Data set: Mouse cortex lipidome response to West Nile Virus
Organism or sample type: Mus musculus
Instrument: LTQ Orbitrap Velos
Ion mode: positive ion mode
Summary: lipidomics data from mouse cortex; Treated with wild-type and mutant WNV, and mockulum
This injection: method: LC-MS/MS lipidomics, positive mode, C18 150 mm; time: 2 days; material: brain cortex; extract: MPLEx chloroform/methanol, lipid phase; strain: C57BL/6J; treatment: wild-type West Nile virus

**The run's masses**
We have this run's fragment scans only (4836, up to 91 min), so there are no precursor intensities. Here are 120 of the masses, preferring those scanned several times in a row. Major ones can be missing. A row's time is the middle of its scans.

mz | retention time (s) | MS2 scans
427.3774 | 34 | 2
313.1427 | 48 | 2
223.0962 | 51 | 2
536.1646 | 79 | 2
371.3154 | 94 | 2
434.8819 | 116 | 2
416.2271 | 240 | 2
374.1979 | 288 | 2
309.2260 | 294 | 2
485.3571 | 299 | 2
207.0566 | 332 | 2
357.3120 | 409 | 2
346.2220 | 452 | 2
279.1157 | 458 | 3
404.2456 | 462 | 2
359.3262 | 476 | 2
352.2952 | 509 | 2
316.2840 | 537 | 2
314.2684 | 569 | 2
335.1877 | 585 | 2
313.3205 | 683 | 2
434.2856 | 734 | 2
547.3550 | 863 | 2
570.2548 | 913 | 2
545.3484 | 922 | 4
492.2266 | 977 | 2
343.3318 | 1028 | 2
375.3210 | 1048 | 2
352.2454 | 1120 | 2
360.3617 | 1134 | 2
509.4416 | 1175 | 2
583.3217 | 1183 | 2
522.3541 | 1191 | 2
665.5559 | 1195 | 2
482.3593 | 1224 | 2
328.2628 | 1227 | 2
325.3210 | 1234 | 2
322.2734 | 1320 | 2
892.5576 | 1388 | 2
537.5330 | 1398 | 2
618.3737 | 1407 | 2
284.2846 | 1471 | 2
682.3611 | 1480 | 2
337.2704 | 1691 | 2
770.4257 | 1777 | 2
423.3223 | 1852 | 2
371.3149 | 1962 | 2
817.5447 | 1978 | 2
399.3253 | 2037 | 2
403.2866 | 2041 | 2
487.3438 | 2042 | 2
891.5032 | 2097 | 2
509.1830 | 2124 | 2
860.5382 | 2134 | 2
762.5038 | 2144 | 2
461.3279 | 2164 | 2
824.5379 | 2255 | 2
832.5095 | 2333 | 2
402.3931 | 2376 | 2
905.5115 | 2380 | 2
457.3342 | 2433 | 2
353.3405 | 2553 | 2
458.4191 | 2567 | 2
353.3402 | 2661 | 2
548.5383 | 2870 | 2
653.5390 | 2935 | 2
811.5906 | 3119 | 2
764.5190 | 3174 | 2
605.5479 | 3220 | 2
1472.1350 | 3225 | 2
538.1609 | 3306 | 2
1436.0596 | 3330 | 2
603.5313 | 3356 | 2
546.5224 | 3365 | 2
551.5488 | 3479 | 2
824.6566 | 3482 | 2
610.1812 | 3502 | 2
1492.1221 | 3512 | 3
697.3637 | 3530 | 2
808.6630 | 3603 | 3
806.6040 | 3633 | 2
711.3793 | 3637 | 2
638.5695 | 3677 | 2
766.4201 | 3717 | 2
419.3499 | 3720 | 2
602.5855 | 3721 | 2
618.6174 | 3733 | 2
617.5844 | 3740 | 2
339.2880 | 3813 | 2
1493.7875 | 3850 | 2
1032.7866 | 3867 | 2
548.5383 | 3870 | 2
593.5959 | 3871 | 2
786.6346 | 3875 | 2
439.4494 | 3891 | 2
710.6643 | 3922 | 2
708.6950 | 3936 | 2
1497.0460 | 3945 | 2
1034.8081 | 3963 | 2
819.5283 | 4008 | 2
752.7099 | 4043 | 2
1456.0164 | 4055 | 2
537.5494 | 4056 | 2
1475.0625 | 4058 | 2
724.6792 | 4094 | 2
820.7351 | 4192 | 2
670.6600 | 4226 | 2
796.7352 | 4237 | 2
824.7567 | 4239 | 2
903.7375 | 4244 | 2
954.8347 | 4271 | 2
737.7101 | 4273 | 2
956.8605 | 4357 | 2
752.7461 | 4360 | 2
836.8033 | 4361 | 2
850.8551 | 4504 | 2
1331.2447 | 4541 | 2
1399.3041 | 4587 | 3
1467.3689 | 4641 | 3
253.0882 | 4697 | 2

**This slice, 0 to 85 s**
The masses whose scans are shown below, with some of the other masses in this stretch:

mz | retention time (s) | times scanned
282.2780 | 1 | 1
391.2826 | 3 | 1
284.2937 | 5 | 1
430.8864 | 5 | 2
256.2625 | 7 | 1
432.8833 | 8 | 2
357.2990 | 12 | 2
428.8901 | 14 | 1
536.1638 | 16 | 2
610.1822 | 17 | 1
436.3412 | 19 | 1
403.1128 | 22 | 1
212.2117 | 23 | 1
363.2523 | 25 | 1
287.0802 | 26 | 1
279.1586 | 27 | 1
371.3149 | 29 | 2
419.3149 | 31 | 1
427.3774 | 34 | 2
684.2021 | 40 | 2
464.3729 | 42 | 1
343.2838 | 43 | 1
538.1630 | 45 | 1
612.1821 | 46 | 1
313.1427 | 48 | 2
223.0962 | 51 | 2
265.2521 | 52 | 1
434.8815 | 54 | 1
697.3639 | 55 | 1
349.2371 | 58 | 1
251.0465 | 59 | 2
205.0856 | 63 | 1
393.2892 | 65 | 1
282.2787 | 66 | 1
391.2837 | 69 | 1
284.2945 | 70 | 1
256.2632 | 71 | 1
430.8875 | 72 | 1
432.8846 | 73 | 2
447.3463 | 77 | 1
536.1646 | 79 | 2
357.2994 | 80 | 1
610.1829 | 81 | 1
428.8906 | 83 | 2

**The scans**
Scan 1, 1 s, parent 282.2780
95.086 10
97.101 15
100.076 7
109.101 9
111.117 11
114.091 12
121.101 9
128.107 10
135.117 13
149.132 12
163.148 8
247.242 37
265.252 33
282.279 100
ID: Tentatively the lipid FA 18:1 amide (C18H35NO, [M+H]+). Estimated probability 0.53.
Annotated peaks:
95.086 C7H11+ (C11H25NO lost)
97.101 C7H13+ (C11H23NO lost)
100.076 C5H10NO+ (C13H26 lost)
109.101 C8H13+ (C10H23NO lost)
111.117 C8H15+ (C10H21NO lost)
114.091 C6H12NO+ (C12H24 lost)
121.101 C9H13+
128.107 C7H14NO+ (C11H22 lost)
135.117 C10H15+
149.132 C11H17+
247.242 C18H31+ (H2O + NH3 lost)
265.252 C18H33O+ (NH3 lost)
282.279 precursor

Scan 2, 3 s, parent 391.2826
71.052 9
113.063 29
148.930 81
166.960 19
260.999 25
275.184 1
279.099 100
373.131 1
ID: Ion formula probably C24H39O4+. This scan alone may not settle the call. Much of the strong signal is not assigned to this ion.

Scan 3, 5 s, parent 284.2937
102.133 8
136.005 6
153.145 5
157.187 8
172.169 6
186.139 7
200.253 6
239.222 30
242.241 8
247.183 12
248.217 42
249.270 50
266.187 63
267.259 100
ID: Ion formula probably C18H38NO+.

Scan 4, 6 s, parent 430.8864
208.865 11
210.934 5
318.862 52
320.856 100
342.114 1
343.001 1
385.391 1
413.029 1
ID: Likely inorganic or metal-containing ion. This scan alone may not settle the call. Estimated probability 0.78.

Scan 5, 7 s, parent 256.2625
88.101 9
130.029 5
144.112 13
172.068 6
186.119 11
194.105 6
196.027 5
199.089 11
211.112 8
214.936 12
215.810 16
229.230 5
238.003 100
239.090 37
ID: Ion formula probably C16H34NO+.

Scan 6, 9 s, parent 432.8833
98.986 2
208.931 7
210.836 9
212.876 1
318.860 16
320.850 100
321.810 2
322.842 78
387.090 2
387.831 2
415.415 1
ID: Likely inorganic or metal-containing ion. This scan alone may not settle the call. Estimated probability 0.78.

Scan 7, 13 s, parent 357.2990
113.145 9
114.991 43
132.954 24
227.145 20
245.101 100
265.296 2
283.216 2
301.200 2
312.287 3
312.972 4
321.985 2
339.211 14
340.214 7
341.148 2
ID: Ion formula probably C21H41O4+. This scan alone may not settle the call. Much of the strong signal is not assigned to this ion.

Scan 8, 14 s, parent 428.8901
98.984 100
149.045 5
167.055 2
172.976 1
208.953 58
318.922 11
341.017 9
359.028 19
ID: Likely Tris(1,3-dichloro-2-propyl) phosphate, O=P(OC(CCl)CCl)(OC(CCl)CCl)OC(CCl)CCl or a close isomer (C9H15Cl6O4P, [M+H]+). Estimated probability 0.77.
Possible structures for C9H15Cl6O4P [M+H]+ (probability):
0.40 Tris(1,3-dichloro-2-propyl) phosphate, O=P(OC(CCl)CCl)(OC(CCl)CCl)OC(CCl)CCl
0.60 something else
Annotated peaks:
208.953 C3H8Cl2O4P+

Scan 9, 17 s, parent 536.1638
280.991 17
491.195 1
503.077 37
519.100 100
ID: Likely siloxane background ion. This scan alone may not settle the call. Estimated probability 0.93.

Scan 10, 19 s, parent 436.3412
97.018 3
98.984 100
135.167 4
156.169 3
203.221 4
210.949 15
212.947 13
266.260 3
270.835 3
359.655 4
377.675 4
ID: Ion formula probably C26H46NO4+. This scan alone may not settle the call. Much of the strong signal is not assigned to this ion.

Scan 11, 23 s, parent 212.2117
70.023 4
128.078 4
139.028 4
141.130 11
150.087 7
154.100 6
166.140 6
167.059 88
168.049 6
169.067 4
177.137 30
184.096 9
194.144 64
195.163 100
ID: Composition C12H26N3+; not identified further. This scan alone may not settle the call. Much of the strong signal is not assigned to this ion.

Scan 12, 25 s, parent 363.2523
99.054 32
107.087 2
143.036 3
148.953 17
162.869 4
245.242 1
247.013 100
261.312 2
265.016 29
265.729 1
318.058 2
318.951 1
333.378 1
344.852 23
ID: Ion formula probably C22H35O4+. This scan alone may not settle the call. Much of the strong signal is not assigned to this ion.

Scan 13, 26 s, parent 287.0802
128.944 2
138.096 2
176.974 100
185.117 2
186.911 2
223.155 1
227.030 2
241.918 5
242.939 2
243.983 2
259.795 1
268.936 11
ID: Ion formula probably C10H15N4O4S+. This scan alone may not settle the call.

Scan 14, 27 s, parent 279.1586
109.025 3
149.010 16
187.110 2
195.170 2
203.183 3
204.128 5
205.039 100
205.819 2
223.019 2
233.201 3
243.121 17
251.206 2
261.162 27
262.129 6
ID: Composition C16H23O4+; not identified further. This scan alone may not settle the call. Much of the strong signal is not assigned to this ion.

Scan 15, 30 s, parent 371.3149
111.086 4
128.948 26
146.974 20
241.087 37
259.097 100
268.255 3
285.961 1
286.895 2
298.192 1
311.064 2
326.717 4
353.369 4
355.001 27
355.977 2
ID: Composition C22H43O4+; not identified further. This scan alone may not settle the call. Much of the strong signal is not assigned to this ion.

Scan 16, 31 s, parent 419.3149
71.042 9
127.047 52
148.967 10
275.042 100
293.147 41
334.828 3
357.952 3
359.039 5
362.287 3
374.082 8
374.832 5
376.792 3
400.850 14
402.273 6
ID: Ion formula probably C26H43O4+. This scan alone may not settle the call. Much of the strong signal is not assigned to this ion.

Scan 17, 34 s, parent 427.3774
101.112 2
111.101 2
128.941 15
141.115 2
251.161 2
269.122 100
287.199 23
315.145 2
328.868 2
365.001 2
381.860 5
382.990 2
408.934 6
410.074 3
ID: Composition C26H51O4+; not identified further. This scan alone may not settle the call. Much of the strong signal is not assigned to this ion.

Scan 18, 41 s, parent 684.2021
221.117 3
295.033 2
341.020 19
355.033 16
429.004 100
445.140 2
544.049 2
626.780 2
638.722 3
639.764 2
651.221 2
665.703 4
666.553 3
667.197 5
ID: Likely siloxane background ion. This scan alone may not settle the call. Estimated probability 0.93.

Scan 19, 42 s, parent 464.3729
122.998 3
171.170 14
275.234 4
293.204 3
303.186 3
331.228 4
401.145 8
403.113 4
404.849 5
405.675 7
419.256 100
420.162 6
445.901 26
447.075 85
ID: Ion formula probably C28H50NO4+. This scan alone may not settle the call. Much of the strong signal is not assigned to this ion.

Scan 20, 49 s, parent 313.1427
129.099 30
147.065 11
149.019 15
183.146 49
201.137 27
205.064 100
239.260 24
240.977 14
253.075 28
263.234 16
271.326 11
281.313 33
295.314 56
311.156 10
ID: Ion formula probably C19H21O4+. This scan alone may not settle the call. Much of the strong signal is not assigned to this ion.

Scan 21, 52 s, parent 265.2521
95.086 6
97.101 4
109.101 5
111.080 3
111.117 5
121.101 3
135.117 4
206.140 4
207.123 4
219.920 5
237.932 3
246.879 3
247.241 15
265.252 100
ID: Tentatively the lipid FA 18:1 (C18H34O2, [M+H-H2O]+). Estimated probability 0.56.
Annotated peaks:
95.086 C7H11+ (C11H22O lost)
97.101 C7H13+ (C11H20O lost)
109.101 C8H13+ (C10H20O lost)
111.080 C7H11O+ (C11H22 lost)
111.117 C8H15+ (C10H18O lost)
121.101 C9H13+ (C9H20O lost)
135.117 C10H15+ (C8H18O lost)
247.241 C18H31+ (H2O lost)
265.252 precursor

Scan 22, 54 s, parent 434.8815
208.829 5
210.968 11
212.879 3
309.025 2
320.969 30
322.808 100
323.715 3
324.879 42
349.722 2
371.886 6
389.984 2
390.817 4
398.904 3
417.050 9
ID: Likely inorganic or metal-containing ion. Estimated probability 0.65.

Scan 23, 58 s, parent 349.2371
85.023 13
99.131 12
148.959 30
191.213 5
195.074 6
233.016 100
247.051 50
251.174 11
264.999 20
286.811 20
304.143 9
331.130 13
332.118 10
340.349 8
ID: Ion formula probably C21H33O4+. This scan alone may not settle the call. Much of the strong signal is not assigned to this ion.

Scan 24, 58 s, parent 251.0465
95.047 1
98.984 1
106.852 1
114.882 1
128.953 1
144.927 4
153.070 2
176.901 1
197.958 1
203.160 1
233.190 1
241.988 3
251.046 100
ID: Likely inorganic or metal-containing ion. Estimated probability 0.80.

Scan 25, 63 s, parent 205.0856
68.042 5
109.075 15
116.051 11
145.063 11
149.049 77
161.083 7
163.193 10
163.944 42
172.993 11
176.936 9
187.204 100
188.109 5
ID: Likely inorganic or metal-containing ion. This scan alone may not settle the call. Estimated probability 0.78.

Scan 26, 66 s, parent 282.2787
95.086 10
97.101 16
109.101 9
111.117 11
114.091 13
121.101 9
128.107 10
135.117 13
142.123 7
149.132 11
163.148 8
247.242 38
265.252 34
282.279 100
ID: Tentatively the lipid FA 18:1 amide (C18H35NO, [M+H]+). Estimated probability 0.53.
Annotated peaks:
95.086 C7H11+ (C11H25NO lost)
97.101 C7H13+ (C11H23NO lost)
109.101 C8H13+ (C10H23NO lost)
111.117 C8H15+ (C10H21NO lost)
114.091 C6H12NO+ (C12H24 lost)
121.101 C9H13+
128.107 C7H14NO+ (C11H22 lost)
135.117 C10H15+
142.123 C8H16NO+ (C10H20 lost)
149.132 C11H17+
247.242 C18H31+ (H2O + NH3 lost)
265.252 C18H33O+ (NH3 lost)
282.279 precursor

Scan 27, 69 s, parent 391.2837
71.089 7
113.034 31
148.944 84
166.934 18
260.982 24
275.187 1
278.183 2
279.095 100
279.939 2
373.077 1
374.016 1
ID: Ion formula probably C24H39O4+. This scan alone may not settle the call. Much of the strong signal is not assigned to this ion.

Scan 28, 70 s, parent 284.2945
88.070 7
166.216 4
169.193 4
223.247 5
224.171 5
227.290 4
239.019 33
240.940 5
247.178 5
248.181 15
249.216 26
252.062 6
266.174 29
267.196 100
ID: Ion formula probably C18H38NO+.

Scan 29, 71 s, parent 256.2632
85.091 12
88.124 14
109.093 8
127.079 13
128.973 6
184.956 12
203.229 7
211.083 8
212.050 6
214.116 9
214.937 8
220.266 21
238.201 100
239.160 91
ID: Ion formula probably C16H34NO+. This scan alone may not settle the call. Much of the strong signal is not assigned to this ion.

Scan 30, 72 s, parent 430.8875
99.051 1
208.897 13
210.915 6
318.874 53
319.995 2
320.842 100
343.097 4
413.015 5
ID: Likely inorganic or metal-containing ion. This scan alone may not settle the call. Estimated probability 0.78.

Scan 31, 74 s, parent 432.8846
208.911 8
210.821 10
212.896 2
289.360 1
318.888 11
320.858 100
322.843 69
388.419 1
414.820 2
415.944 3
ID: Likely inorganic or metal-containing ion. This scan alone may not settle the call. Estimated probability 0.78.

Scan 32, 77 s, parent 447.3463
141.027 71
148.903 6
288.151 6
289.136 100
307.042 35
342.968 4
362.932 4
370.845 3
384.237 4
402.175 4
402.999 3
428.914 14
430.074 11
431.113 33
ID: Ion formula probably C28H47O4+. This scan alone may not settle the call. Much of the strong signal is not assigned to this ion.

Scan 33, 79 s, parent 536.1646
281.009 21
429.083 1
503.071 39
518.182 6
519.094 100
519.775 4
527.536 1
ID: Likely siloxane background ion. This scan alone may not settle the call. Estimated probability 0.93.

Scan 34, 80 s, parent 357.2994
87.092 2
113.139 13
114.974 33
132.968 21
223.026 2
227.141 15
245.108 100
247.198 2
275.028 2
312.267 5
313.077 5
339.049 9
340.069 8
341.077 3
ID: Ion formula probably C21H41O4+. This scan alone may not settle the call. Much of the strong signal is not assigned to this ion.

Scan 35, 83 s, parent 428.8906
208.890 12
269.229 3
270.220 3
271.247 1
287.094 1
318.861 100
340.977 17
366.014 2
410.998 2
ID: Composition C9H16Cl6O4P+; not identified further. This scan alone may not settle the call.

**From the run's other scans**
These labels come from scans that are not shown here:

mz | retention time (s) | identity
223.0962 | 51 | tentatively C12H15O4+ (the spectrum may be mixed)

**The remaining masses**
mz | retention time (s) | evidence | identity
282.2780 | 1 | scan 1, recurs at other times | tentatively FA 18:1 amide, C18H35NO [M+H]+, usually a lab contaminant (perhaps background, or a peak's tail)
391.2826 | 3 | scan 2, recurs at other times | tentatively C24H39O4+ (the spectrum may be mixed) (perhaps background, or a peak's tail)
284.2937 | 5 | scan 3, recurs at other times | tentatively C18H38NO+ (perhaps background, or a peak's tail)
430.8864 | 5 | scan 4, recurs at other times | probably an inorganic or metal-containing ion (perhaps background, or a peak's tail)
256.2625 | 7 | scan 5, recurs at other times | tentatively C16H34NO+ (perhaps background, or a peak's tail)
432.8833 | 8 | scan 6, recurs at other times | probably an inorganic or metal-containing ion (perhaps background, or a peak's tail)
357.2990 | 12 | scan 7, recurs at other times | tentatively C21H41O4+ (the spectrum may be mixed) (perhaps background, or a peak's tail)
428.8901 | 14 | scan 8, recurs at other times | likely Tris(1,3-dichloro-2-propyl) phosphate or an isomer, C9H15Cl6O4P [M+H]+, usually a lab contaminant (perhaps background, or a peak's tail)
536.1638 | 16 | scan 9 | probably a siloxane background ion
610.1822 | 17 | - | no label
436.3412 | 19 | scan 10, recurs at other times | tentatively C26H46NO4+ (the spectrum may be mixed) (perhaps background, or a peak's tail)
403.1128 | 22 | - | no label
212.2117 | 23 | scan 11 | probably C12H26N3+ (the spectrum may be mixed)
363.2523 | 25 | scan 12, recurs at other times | tentatively C22H35O4+ (the spectrum may be mixed) (perhaps background, or a peak's tail)
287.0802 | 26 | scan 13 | tentatively C10H15N4O4S+
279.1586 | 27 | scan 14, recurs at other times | probably C16H23O4+ (the spectrum may be mixed) (perhaps background, or a peak's tail)
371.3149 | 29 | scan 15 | probably C22H43O4+ (the spectrum may be mixed)
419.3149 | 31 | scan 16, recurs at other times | tentatively C26H43O4+ (the spectrum may be mixed) (perhaps background, or a peak's tail)
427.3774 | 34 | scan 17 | probably C26H51O4+ (the spectrum may be mixed)
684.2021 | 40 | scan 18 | probably a siloxane background ion
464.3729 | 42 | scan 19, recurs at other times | tentatively C28H50NO4+ (the spectrum may be mixed) (perhaps background, or a peak's tail)
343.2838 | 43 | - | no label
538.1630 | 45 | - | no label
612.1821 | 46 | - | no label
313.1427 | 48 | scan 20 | tentatively C19H21O4+ (the spectrum may be mixed)
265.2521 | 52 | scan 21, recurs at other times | tentatively FA 18:1, C18H34O2 [M+H-H2O]+ (perhaps background, or a peak's tail)
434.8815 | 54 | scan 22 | probably an inorganic or metal-containing ion
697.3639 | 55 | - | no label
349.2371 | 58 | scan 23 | tentatively C21H33O4+ (the spectrum may be mixed)
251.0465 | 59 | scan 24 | probably an inorganic or metal-containing ion
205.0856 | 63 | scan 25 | probably an inorganic or metal-containing ion
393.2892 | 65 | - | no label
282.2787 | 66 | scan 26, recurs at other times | tentatively FA 18:1 amide, C18H35NO [M+H]+, usually a lab contaminant (perhaps background, or a peak's tail)
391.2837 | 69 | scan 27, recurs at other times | tentatively C24H39O4+ (the spectrum may be mixed) (perhaps background, or a peak's tail)
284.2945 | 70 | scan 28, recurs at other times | tentatively C18H38NO+ (perhaps background, or a peak's tail)
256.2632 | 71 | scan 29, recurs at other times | tentatively C16H34NO+ (the spectrum may be mixed) (perhaps background, or a peak's tail)
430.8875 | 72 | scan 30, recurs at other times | probably an inorganic or metal-containing ion (perhaps background, or a peak's tail)
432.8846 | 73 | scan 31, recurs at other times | probably an inorganic or metal-containing ion (perhaps background, or a peak's tail)
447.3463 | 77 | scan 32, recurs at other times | tentatively C28H47O4+ (the spectrum may be mixed) (perhaps background, or a peak's tail)
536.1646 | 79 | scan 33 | probably a siloxane background ion
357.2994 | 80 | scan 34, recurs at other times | tentatively C21H41O4+ (the spectrum may be mixed) (perhaps background, or a peak's tail)
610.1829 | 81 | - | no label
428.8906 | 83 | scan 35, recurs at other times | probably C9H16Cl6O4P+ (perhaps background, or a peak's tail)